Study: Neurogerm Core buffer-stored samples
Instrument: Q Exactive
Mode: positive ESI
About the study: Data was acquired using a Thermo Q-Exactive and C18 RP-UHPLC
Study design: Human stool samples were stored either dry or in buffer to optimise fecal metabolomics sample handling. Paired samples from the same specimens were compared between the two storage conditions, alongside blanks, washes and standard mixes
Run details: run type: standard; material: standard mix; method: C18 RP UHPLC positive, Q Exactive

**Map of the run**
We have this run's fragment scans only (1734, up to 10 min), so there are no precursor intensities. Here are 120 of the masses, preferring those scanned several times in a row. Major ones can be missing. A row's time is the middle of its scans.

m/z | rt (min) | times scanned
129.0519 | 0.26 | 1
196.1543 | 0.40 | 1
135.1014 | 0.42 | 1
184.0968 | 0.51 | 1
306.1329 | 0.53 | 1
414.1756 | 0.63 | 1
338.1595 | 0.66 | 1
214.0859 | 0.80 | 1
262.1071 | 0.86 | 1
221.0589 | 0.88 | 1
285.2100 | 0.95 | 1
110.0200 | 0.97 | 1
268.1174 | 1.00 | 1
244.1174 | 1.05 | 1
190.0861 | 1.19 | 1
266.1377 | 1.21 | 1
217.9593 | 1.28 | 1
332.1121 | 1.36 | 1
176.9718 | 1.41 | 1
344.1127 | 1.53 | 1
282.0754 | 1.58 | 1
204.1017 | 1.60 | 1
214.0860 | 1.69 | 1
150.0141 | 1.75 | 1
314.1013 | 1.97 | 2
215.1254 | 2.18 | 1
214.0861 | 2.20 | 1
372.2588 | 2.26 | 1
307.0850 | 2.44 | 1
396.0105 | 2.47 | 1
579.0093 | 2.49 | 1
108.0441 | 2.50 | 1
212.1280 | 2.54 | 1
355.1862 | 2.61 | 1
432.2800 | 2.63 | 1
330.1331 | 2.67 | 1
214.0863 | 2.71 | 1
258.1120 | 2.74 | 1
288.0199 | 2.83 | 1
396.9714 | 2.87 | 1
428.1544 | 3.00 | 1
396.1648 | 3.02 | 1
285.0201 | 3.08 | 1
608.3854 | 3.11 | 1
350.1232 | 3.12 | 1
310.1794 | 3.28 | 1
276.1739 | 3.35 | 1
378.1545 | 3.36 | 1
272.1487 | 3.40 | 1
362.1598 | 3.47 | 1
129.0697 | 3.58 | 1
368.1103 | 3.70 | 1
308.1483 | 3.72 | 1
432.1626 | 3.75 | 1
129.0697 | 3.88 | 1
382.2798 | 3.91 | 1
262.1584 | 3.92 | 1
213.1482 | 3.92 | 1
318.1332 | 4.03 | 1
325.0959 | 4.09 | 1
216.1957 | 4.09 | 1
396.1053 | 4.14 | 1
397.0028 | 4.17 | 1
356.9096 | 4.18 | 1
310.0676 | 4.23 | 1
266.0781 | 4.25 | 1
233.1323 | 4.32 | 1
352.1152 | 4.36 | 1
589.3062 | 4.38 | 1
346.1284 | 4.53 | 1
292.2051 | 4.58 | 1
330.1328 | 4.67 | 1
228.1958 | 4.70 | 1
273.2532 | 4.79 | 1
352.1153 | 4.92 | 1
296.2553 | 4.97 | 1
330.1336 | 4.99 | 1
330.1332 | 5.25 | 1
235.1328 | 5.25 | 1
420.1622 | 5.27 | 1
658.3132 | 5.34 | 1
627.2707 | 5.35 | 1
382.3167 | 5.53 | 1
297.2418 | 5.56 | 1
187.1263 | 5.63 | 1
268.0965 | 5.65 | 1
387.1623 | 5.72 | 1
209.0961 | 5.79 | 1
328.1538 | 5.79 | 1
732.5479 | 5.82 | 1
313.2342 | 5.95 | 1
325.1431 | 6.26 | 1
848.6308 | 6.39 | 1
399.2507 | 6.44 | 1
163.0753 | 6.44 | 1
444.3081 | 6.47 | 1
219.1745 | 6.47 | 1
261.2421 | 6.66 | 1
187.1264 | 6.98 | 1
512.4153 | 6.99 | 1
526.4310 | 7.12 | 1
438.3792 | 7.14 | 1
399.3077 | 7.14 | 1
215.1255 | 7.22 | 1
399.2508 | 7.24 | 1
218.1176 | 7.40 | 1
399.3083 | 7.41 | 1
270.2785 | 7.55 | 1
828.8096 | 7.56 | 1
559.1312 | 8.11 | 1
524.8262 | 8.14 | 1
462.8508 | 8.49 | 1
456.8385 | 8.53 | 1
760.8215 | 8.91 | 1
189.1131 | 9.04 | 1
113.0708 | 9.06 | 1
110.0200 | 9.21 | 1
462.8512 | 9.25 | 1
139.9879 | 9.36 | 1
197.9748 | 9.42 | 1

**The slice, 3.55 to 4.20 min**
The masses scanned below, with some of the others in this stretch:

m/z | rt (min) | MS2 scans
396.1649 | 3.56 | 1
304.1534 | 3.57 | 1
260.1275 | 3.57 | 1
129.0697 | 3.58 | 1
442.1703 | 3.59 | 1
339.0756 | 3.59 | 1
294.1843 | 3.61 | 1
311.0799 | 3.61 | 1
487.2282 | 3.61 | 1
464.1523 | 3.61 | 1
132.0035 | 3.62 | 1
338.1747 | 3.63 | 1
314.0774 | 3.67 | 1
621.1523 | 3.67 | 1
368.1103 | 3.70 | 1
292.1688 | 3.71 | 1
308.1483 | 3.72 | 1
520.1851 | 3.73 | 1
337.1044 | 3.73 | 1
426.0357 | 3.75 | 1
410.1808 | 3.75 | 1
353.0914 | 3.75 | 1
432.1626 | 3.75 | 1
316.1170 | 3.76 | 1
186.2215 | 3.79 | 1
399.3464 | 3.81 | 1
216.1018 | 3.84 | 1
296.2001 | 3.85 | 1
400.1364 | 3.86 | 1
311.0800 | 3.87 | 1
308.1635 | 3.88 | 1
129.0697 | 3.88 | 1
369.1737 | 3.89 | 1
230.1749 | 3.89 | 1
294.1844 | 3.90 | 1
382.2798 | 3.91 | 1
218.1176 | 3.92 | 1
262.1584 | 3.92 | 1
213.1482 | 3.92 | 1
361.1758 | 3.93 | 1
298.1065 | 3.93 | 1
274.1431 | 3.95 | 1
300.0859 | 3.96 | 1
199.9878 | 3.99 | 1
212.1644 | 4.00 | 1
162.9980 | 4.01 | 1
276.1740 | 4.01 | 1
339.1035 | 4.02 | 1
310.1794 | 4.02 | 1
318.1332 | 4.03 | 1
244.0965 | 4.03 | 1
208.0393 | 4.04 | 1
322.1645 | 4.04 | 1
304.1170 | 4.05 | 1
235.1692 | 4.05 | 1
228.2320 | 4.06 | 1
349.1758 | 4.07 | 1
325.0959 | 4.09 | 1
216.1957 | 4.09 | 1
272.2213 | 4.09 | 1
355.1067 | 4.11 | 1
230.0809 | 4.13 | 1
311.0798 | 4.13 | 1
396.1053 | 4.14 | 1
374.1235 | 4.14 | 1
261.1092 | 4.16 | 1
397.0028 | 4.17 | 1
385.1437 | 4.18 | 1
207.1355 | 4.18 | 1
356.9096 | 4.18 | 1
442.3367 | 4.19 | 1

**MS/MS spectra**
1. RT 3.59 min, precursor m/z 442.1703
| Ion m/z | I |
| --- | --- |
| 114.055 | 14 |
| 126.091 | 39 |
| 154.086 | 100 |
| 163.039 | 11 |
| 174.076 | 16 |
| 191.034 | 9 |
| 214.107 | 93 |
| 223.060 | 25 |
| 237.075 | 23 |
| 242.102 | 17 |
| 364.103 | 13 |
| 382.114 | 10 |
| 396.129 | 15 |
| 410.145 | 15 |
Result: Losses from the precursor: CH4O to 410.145, C2H6O to 396.129. Candidate ion formulas, none certain: C20H28NO10+ 0.87. Assuming C20H28NO10+: fragment formulas: 410.145 C19H24NO9+, 396.129 C18H22NO9+, 382.114 C17H20NO9+, 364.103 C17H18NO8+, 242.102 C11H16NO5+, 237.075 C12H13O5+, 223.060 C11H11O5+, 214.107 C10H16NO4+, 191.034 C10H7O4+, 174.076 C7H12NO4+, 163.039 C9H7O3+, 154.086 C8H12NO2+, 126.091 C7H12NO+, 114.055 C5H8NO2+.

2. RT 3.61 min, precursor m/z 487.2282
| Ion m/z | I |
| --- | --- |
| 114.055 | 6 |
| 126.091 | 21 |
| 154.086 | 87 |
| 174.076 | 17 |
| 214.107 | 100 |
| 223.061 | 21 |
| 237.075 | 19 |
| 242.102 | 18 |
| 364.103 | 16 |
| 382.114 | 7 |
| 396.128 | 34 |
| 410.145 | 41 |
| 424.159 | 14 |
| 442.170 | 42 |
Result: Losses from the precursor: C2H7N to 442.170. Fragments with one fitting formula: 114.055 C5H8NO2+.

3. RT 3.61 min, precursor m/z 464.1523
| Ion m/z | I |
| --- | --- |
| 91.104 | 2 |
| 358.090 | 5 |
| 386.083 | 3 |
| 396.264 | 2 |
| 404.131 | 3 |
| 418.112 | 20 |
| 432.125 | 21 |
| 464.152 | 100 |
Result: Losses from the precursor: CH4O to 432.125, C2H6O to 418.112, C2H4O2 to 404.131. Candidate ion formulas, none certain: C20H27NNaO10+ 0.29; C26H26NO5S+ 0.15.

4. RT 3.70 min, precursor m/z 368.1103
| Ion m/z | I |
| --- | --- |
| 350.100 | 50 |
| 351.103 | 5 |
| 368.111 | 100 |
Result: C18H19NNaO6+; most likely C18H19NO6 as [M+Na]+. No structure assigned. This ion alone may not settle the call. Estimated probability 0.87.
Assigned peaks:
350.100: C18H17NNaO5+ loss of H2O
368.111: C18H19NNaO6+ (precursor)

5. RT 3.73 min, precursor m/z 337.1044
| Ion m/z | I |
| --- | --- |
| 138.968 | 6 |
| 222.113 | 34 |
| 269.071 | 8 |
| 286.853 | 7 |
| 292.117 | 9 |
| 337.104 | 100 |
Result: Ion formula probably C18H18NaO5+. This ion alone may not settle the call.

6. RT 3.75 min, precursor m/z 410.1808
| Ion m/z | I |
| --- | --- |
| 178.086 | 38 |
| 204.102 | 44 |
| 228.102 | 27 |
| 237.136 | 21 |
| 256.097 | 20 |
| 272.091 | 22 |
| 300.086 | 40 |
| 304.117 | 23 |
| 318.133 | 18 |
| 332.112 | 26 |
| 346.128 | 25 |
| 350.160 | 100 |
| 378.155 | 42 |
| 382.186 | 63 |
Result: C20H28NO8+; most likely C20H27NO8 as [M+H]+. No structure assigned. Estimated probability 0.85.
Assigned peaks:
178.086: C10H12NO2+
204.102: C12H14NO2+
228.102: C14H14NO2+ loss of C6H14O6
237.136: C13H19NO3+•
304.117: C16H18NO5+ loss of C4H10O3
318.133: C17H20NO5+ loss of C3H8O3
332.112: C17H18NO6+
346.128: C18H20NO6+
350.160: C18H24NO6+ loss of C2H4O2
378.155: C19H24NO7+ loss of CH4O
382.186: C19H28NO7+ loss of CO

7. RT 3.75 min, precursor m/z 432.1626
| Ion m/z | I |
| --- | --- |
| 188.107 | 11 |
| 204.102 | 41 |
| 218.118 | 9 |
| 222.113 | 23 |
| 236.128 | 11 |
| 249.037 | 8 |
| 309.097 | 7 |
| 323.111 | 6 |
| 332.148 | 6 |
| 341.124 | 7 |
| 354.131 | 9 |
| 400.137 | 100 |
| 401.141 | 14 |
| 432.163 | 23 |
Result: Elutes with scan 6, and the two masses fit one molecule, C20H27NO8, as [M+H]+ there and [M+Na]+ here. The ion is then C20H27NNaO8+.
Assigned peaks:
188.107: C12H14NO+
204.102: C12H14NO2+
218.118: C13H16NO2+
222.113: C12H16NO3+
236.128: C13H18NO3+ loss of C7H9NaO5
249.037: C10H10NaO6+ loss of C10H17NO2
309.097: C15H17O7+ loss of C5H10NNaO
341.124: C16H21O8+ loss of C4H6NNa
354.131: C18H21NNaO5+ loss of C2H6O3
400.137: C19H23NNaO7+ loss of CH4O
432.163: C20H27NNaO8+ (precursor)

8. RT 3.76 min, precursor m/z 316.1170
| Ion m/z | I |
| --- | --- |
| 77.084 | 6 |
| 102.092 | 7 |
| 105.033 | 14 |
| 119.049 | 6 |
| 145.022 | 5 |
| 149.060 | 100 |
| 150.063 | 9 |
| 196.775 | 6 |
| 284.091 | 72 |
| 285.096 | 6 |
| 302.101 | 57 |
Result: C17H18NO5+; most likely C17H17NO5 as [M+H]+. No structure assigned. Estimated probability 0.83.
Assigned peaks:
102.092: C5H12NO+
105.033: C7H5O+
119.049: C8H7O+ loss of C9H11NO4
149.060: C9H9O2+ loss of C8H9NO3
284.091: C16H14NO4+ loss of CH4O
302.101: C16H16NO5+ loss of CH2

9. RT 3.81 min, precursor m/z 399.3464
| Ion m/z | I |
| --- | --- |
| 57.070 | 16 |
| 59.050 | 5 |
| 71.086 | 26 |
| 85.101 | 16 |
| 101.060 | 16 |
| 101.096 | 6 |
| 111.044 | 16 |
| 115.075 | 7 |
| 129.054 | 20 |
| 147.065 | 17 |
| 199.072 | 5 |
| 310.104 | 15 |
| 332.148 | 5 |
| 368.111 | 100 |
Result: Ion formula probably C24H47O4+. Estimated probability 0.79. Likely class: Fatty Acyls.
Assigned peaks:
57.070: C4H9+
59.050: C3H7O+
71.086: C5H11+
85.101: C6H13+
101.060: C5H9O2+
101.096: C6H13O+
111.044: C6H7O2+
115.075: C6H11O2+
129.054: C6H9O3+
147.065: C6H11O4+
Chance of each structure for C24H46O4 [M+H]+:
Dilauroyl peroxide, CCCCCCCCCCCC(=O)OOC(=O)CCCCCCCCCCC: 0.07
bis(7-methyloctyl) hexanedioate, CC(C)CCCCCCOC(=O)CCCCC(=O)OCCCCCCC(C)C: 0.05
bis(2-ethylheptyl) hexanedioate, CCCCCC(CC)COC(=O)CCCCC(=O)OCC(CC)CCCCC (in silico): 0.03
none of these: 0.85

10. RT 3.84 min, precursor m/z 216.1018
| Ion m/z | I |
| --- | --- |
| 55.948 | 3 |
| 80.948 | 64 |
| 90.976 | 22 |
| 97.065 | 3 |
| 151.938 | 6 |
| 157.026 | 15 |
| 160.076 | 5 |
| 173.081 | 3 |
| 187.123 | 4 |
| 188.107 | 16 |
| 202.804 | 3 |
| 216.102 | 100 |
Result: Ion formula probably C13H14NO2+. This spectrum alone may not be enough to confirm it.

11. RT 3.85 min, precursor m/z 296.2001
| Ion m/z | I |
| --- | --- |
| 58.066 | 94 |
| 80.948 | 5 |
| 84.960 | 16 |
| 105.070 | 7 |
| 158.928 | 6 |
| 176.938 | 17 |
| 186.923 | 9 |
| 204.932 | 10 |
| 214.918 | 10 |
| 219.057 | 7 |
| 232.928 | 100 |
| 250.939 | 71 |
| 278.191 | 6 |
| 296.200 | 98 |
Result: Fragments with one fitting formula: 105.070 C8H9+, 58.066 C3H8N+.

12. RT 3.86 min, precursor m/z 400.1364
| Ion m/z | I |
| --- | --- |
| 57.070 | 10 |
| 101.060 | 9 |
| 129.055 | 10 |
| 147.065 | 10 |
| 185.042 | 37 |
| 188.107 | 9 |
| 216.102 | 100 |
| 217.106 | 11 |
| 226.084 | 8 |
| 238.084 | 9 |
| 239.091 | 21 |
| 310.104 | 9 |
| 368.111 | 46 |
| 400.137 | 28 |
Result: C19H23NNaO7+; most likely C19H23NO7 as [M+Na]+. No structure assigned. Estimated probability 0.81.
Assigned peaks:
57.070: C4H9+
101.060: C5H9O2+
129.055: C6H9O3+
147.065: C6H11O4+
185.042: C6H10NaO5+
188.107: C12H14NO+
216.102: C13H14NO2+ loss of C6H9NaO5
226.084: C12H13NNaO2+ loss of C7H10O5
238.084: C13H13NNaO2+ loss of C6H10O5
239.091: C12H15O5+ loss of C7H8NNaO2
310.104: C16H17NNaO4+ loss of C3H6O3
368.111: C18H19NNaO6+ loss of CH4O
400.137: C19H23NNaO7+ (precursor)

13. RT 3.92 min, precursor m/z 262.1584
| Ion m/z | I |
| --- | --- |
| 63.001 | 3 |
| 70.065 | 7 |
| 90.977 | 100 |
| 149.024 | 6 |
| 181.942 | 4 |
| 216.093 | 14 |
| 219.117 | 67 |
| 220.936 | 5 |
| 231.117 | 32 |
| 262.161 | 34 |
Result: Ion formula C19H20N+; adduct and structure open. Estimated probability 0.99.
Assigned peaks:
70.065: C4H8N+ loss of C15H12
216.093: C17H12+•
219.117: C17H15+ loss of C2H5N
231.117: C18H15+ loss of CH5N
262.161: C19H20N+ (precursor)

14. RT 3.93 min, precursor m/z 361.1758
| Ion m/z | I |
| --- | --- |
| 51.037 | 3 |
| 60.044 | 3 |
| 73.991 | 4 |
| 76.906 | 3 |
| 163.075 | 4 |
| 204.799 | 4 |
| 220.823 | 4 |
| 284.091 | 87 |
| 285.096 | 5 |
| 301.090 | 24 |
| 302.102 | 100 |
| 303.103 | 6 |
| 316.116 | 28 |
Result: Ion formula probably C19H25N2O5+. Estimated probability 0.61.
Assigned peaks:
163.075: C10H11O2+ loss of C9H14N2O3
284.091: C16H14NO4+
302.102: C16H16NO5+ loss of C3H9N

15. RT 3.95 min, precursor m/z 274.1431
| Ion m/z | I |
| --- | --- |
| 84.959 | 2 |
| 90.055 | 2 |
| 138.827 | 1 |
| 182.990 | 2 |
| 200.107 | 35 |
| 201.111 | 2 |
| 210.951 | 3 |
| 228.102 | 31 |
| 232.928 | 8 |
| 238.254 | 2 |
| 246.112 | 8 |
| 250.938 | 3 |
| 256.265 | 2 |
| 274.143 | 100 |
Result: C16H20NO3+; most likely C16H19NO3 as [M+H]+. No structure assigned. Estimated probability 0.88.
Assigned peaks:
90.055: C3H8NO2+ loss of C13H12O
200.107: C13H14NO+ loss of C3H6O2
228.102: C14H14NO2+ loss of C2H6O
246.112: C14H16NO3+ loss of C2H4
274.143: C16H20NO3+ (precursor)

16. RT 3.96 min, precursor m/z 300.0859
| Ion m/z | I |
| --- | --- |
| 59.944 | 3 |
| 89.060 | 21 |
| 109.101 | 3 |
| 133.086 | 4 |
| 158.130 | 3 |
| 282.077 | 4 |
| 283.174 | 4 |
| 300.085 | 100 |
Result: Ion formula probably C16H14NO5+. This spectrum alone may not be enough to confirm it.

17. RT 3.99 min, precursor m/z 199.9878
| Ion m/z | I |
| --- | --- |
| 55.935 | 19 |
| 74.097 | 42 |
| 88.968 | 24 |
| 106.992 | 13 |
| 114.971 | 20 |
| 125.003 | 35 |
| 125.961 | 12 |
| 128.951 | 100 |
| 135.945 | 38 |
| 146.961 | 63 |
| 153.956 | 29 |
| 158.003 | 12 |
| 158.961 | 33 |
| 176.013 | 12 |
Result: Likely inorganic or metal-containing ion. Estimated probability 0.80.

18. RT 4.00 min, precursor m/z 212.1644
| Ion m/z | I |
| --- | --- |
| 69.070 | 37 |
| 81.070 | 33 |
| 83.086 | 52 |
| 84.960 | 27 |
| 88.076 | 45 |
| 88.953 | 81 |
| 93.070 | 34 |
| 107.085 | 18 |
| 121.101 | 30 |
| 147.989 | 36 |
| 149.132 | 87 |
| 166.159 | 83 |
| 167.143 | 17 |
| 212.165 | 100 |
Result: Ion formula probably C12H22NO2+. Estimated probability 0.74.
Assigned peaks:
69.070: C5H9+ loss of C7H13NO2
81.070: C6H9+ loss of C6H13NO2
83.086: C6H11+ loss of C6H11NO2
88.076: C4H10NO+ loss of C8H12O
93.070: C7H9+ loss of C5H13NO2
107.085: C8H11+ loss of C4H11NO2
121.101: C9H13+ loss of C3H9NO2
149.132: C11H17+ loss of CH5NO2
166.159: C11H20N+ loss of CH2O2
167.143: C11H19O+ loss of CH3NO
212.165: C12H22NO2+ (precursor)

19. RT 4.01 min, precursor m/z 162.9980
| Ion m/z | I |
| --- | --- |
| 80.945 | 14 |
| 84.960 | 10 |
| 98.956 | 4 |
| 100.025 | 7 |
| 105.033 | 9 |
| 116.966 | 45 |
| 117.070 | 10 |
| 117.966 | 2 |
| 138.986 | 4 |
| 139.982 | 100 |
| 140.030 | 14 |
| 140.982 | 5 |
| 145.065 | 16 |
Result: Likely inorganic or metal-containing ion. Estimated probability 0.80.

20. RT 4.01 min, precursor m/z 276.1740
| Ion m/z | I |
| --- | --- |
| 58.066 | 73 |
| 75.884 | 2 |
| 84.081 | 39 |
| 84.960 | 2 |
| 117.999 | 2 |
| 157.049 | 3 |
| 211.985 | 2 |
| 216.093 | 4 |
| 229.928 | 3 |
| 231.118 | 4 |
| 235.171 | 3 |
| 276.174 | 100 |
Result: [M+H]+ of C20H21N; best candidate, uncertain: cyclobenzaprine, CN(C)CCC=C1c2ccccc2C=Cc2ccccc21. Estimated probability 0.54.
Assigned peaks:
58.066: C3H8N+
84.081: C5H10N+ loss of C15H12
231.118: C18H15+ loss of C2H7N
276.174: C20H22N+ (precursor)
Chance of each structure:
cyclobenzaprine, CN(C)CCC=C1c2ccccc2C=Cc2ccccc21 as [M+H]+: 0.54
E-10-Hydroxyamitriptyline, CN(C)CCC=C1c2ccccc2CC(O)c2ccccc21 as [M+H-H2O]+: 0.12
none of these: 0.34

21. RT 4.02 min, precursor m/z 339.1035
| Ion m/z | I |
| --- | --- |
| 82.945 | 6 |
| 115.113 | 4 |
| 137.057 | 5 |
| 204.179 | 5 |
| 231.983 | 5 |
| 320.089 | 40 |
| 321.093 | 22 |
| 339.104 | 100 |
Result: Losses from the precursor: H2O to 321.093. Fragments with one fitting formula: 115.113 C7H15O+.

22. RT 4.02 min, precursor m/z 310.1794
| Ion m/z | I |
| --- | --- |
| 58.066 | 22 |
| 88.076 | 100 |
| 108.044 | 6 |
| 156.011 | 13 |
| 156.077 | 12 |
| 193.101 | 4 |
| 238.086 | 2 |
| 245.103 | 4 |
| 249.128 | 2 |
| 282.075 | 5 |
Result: Ion formula probably C20H24NO2+. Estimated probability 0.68.
Assigned peaks:
58.066: C3H8N+
88.076: C4H10NO+
108.044: C6H6NO+
193.101: C15H13+ loss of C5H11NO2

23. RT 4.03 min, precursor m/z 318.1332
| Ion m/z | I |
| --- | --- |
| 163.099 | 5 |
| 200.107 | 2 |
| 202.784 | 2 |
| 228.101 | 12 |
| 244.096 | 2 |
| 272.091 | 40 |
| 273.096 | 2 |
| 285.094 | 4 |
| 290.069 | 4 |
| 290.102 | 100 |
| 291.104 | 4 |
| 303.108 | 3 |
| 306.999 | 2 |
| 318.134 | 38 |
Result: C17H20NO5+; most likely C17H19NO5 as [M+H]+. No structure assigned. Estimated probability 0.87.
Assigned peaks:
228.101: C14H14NO2+ loss of C3H6O3
272.091: C15H14NO4+ loss of C2H6O
290.102: C15H16NO5+ loss of C2H4
318.134: C17H20NO5+ (precursor)

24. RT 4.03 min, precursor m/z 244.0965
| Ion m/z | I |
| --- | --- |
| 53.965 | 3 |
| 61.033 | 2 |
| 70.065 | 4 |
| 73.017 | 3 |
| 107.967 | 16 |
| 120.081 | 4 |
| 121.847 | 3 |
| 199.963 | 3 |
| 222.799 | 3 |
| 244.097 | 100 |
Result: Fragments with one fitting formula: 120.081 C8H10N+, 70.065 C4H8N+. Commonly read as 120.081 (phenylalanine immonium), 70.065 (proline immonium), though other structures fit.

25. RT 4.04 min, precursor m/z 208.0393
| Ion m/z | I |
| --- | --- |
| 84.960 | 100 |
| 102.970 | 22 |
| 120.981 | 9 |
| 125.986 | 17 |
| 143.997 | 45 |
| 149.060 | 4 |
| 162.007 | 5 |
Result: Probably not a sample metabolite as such: calcium adduct ion, CaC7H10N3O2+. Estimated probability 0.80.

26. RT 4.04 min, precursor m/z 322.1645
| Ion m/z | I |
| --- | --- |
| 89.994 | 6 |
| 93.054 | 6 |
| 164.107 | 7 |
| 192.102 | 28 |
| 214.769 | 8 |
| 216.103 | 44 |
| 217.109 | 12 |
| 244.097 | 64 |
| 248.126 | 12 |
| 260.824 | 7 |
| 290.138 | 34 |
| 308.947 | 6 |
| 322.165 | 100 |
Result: Ion formula probably C17H24NO5+. Estimated probability 0.68.
Assigned peaks:
93.054: C3H9O3+
164.107: C10H14NO+ loss of C7H10O4
192.102: C11H14NO2+ loss of C6H10O3
216.103: C13H14NO2+ loss of C4H10O3
217.109: C13H15NO2+•
244.097: C14H14NO3+
290.138: C16H20NO4+ loss of CH4O
322.165: C17H24NO5+ (precursor)

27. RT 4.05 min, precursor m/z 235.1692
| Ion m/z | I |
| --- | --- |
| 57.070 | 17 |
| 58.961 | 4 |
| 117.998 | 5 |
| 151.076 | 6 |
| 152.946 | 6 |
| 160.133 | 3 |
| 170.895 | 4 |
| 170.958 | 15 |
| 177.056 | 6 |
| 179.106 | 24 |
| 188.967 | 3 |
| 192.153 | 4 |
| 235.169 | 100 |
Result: Ion formula probably C15H23O2+. This scan alone may not settle the call.

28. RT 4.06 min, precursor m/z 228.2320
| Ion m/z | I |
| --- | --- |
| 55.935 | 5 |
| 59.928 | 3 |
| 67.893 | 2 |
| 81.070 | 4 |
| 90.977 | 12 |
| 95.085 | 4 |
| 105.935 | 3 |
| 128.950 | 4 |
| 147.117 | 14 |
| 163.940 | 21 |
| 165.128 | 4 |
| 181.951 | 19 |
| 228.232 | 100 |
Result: Ion formula probably C14H30NO+. This spectrum alone may not be enough to confirm it.

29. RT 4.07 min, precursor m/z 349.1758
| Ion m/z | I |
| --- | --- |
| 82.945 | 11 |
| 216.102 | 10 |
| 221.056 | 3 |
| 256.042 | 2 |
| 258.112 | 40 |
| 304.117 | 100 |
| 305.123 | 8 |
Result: C18H25N2O5+; most likely C18H24N2O5 as [M+H]+. No structure assigned. This scan alone may not settle the call. Estimated probability 0.81.
Assigned peaks:
216.102: C13H14NO2+ loss of C5H11NO3
258.112: C15H16NO3+ loss of C3H9NO2
304.117: C16H18NO5+ loss of C2H7N

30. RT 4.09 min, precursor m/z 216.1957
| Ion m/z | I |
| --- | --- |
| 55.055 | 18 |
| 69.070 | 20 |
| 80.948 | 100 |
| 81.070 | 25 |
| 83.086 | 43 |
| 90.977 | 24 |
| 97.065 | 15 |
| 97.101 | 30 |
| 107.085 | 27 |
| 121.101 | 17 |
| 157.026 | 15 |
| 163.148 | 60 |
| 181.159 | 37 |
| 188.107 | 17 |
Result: Ion formula C12H26NO2+; adduct and structure open. Estimated probability 1.00.
Assigned peaks:
55.055: C4H7+ loss of C8H19NO2
69.070: C5H9+ loss of C7H17NO2
81.070: C6H9+
83.086: C6H11+ loss of C6H15NO2
97.065: C6H9O+
97.101: C7H13+ loss of C5H13NO2
107.085: C8H11+
121.101: C9H13+
163.148: C12H19+ loss of 2 H2O + NH3
181.159: C12H21O+ loss of H2O + NH3

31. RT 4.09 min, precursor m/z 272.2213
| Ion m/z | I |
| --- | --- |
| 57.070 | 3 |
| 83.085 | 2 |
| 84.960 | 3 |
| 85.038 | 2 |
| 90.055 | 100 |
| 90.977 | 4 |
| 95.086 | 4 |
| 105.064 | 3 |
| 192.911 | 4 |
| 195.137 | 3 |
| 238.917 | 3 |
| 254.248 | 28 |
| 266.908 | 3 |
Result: A weak lead: FA 12:0 amide of alanine, C15H29NO3, [M+H]+. Estimated probability 0.88.
Assigned peaks:
90.055: C3H8NO2+ loss of C12H22O
95.086: C7H11+ loss of C8H19NO3

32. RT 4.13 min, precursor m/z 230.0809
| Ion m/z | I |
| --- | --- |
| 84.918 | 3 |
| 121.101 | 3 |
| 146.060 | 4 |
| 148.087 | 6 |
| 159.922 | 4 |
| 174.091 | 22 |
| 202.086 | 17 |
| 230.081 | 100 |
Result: Ion formula probably C13H12NO3+. Estimated probability 0.87.
Assigned peaks:
146.060: C9H8NO+ loss of C4H4O2
174.091: C11H12NO+ loss of C2O2
202.086: C12H12NO2+ loss of CO
230.081: C13H12NO3+ (precursor)
Chance of each structure for C13H11NO3 [M+H]+:
6-ethyl-3aH-furo[2,3-b]quinoline-3,4-dione, CCc1ccc2c(c1)C(=O)C1C(=O)COC1=N2: 0.20
Bruceolline H, CC1(C)C(=O)C(=O)c2c1[nH]c1cc(O)ccc21: 0.10
COc1ccc(-c2noc3c2C(=O)CC3)cc1: 0.08
none of these: 0.62

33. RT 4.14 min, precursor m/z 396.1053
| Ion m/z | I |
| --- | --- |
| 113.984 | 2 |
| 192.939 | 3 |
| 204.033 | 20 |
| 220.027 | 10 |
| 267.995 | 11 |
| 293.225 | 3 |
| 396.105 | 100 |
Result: Ion formula probably C19H19NNaO7+. This ion alone may not settle the call.

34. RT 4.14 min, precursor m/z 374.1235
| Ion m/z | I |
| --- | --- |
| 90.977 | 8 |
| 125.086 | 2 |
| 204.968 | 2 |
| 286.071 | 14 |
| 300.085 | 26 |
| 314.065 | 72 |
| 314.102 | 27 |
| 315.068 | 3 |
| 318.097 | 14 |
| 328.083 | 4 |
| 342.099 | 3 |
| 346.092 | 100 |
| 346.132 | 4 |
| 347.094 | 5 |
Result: Ion formula probably C19H20NO7+. Estimated probability 0.82.
Assigned peaks:
286.071: C15H12NO5+ loss of C4H8O2
300.085: C16H14NO5+ loss of C3H6O2
314.065: C16H12NO6+ loss of C3H8O
314.102: C17H16NO5+ loss of C2H4O2
318.097: C16H16NO6+ loss of C3H4O
346.092: C17H16NO7+ loss of C2H4

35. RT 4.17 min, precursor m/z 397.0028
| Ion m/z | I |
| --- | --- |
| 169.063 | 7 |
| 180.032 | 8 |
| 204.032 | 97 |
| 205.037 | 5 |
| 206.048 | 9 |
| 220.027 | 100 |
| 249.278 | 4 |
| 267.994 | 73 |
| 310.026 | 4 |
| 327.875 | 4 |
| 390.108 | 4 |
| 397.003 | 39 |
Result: C14H11Cl2N6O2S+; most likely C14H10Cl2N6O2S as [M+H]+. No structure assigned. Estimated probability 0.77.
Assigned peaks:
220.027: C10H7ClN3O+ loss of C4H4ClN3OS
310.026: C12H10Cl2N5O+ loss of C2HNOS
397.003: C14H11Cl2N6O2S+ (precursor)

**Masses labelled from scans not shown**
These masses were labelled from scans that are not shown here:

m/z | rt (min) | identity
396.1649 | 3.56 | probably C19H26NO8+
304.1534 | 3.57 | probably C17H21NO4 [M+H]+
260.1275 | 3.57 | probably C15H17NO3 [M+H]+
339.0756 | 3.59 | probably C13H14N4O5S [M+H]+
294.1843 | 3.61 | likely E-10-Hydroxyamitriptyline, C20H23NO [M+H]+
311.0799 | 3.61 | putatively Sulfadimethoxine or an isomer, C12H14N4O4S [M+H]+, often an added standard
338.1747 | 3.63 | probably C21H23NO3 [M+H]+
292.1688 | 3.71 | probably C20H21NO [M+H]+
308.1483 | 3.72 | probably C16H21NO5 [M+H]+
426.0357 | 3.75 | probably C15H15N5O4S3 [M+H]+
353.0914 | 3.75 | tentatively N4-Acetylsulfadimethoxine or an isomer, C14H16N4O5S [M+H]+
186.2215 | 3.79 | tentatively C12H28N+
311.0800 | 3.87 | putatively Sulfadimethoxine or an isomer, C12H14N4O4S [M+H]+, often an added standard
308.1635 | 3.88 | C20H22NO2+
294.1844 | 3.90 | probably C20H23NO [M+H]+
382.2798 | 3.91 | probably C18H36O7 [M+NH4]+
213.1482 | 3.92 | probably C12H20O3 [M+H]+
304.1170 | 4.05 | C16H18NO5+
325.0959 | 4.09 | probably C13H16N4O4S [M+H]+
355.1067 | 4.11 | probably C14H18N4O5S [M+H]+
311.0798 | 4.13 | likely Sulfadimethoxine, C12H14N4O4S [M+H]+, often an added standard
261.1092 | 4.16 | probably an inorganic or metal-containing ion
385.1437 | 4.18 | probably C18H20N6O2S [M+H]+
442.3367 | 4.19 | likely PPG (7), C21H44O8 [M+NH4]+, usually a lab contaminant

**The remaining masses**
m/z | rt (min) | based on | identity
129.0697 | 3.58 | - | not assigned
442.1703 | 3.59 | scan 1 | not assigned
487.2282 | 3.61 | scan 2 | not assigned
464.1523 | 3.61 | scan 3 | not assigned
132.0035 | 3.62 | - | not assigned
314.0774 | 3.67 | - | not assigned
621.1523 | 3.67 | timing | probably [2M+H]+ of the molecule that gives 311.0799 (putatively Sulfadimethoxine or an isomer), often an added standard
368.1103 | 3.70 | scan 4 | probably C18H19NO6 [M+Na]+
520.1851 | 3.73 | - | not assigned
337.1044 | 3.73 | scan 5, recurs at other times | tentatively C18H18NaO5+ (perhaps background, or a peak's tail)
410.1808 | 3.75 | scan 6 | probably C20H27NO8 [M+H]+
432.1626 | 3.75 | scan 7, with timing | probably [M+Na]+ of the molecule that gives 410.1808 (C20H27NO8)
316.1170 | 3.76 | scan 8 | probably C17H17NO5 [M+H]+
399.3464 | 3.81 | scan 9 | tentatively C24H47O4+
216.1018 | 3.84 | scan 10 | tentatively C13H14NO2+
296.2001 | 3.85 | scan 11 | not assigned
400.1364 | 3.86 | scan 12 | probably C19H23NO7 [M+Na]+
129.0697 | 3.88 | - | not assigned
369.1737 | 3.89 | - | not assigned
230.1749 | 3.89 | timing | probably [M+NH4]+ of the molecule that gives 213.1482 (C12H20O3)
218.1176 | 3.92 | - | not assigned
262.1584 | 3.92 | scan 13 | C19H20N+
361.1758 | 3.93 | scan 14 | tentatively C19H25N2O5+
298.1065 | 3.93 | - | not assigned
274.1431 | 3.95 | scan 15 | probably C16H19NO3 [M+H]+
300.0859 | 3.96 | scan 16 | tentatively C16H14NO5+
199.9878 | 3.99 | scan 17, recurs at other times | probably an inorganic or metal-containing ion (perhaps background, or a peak's tail)
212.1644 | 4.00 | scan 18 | tentatively C12H22NO2+
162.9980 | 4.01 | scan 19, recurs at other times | probably an inorganic or metal-containing ion (perhaps background, or a peak's tail)
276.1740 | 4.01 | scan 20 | tentatively cyclobenzaprine, C20H21N [M+H]+
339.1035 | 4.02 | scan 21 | not assigned
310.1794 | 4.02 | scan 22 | tentatively C20H24NO2+
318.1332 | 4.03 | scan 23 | probably C17H19NO5 [M+H]+
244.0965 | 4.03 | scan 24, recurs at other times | not assigned (perhaps background, or a peak's tail)
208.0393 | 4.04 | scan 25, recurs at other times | probably a calcium adduct ion (perhaps background, or a peak's tail)
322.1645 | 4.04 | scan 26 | tentatively C17H24NO5+
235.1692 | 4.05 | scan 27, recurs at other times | tentatively C15H23O2+ (perhaps background, or a peak's tail)
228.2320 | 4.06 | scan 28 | tentatively C14H30NO+
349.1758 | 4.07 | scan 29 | probably C18H24N2O5 [M+H]+
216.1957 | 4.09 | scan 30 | C12H26NO2+
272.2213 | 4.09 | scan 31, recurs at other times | tentatively FA 12:0 amide of alanine, C15H29NO3 [M+H]+ (perhaps background, or a peak's tail)
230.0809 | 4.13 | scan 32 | tentatively C13H12NO3+
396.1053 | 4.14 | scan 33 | tentatively C19H19NNaO7+
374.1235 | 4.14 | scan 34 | tentatively C19H20NO7+
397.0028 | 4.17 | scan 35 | probably C14H10Cl2N6O2S [M+H]+
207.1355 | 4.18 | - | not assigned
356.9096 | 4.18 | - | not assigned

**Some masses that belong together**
- At 3.61 min, 2 masses probably come from one molecule, putatively Sulfadimethoxine or an isomer (C12H14N4O4S), often an added standard: 311.0799 [M+H]+ and 621.1523 [2M+H]+.
- At 3.75 min, 2 masses probably come from one molecule, C20H27NO8: 410.1808 [M+H]+ and 432.1626 [M+Na]+.
- At 3.92 min, 2 masses probably come from one molecule, C12H20O3: 213.1482 [M+H]+ and 230.1749 [M+NH4]+.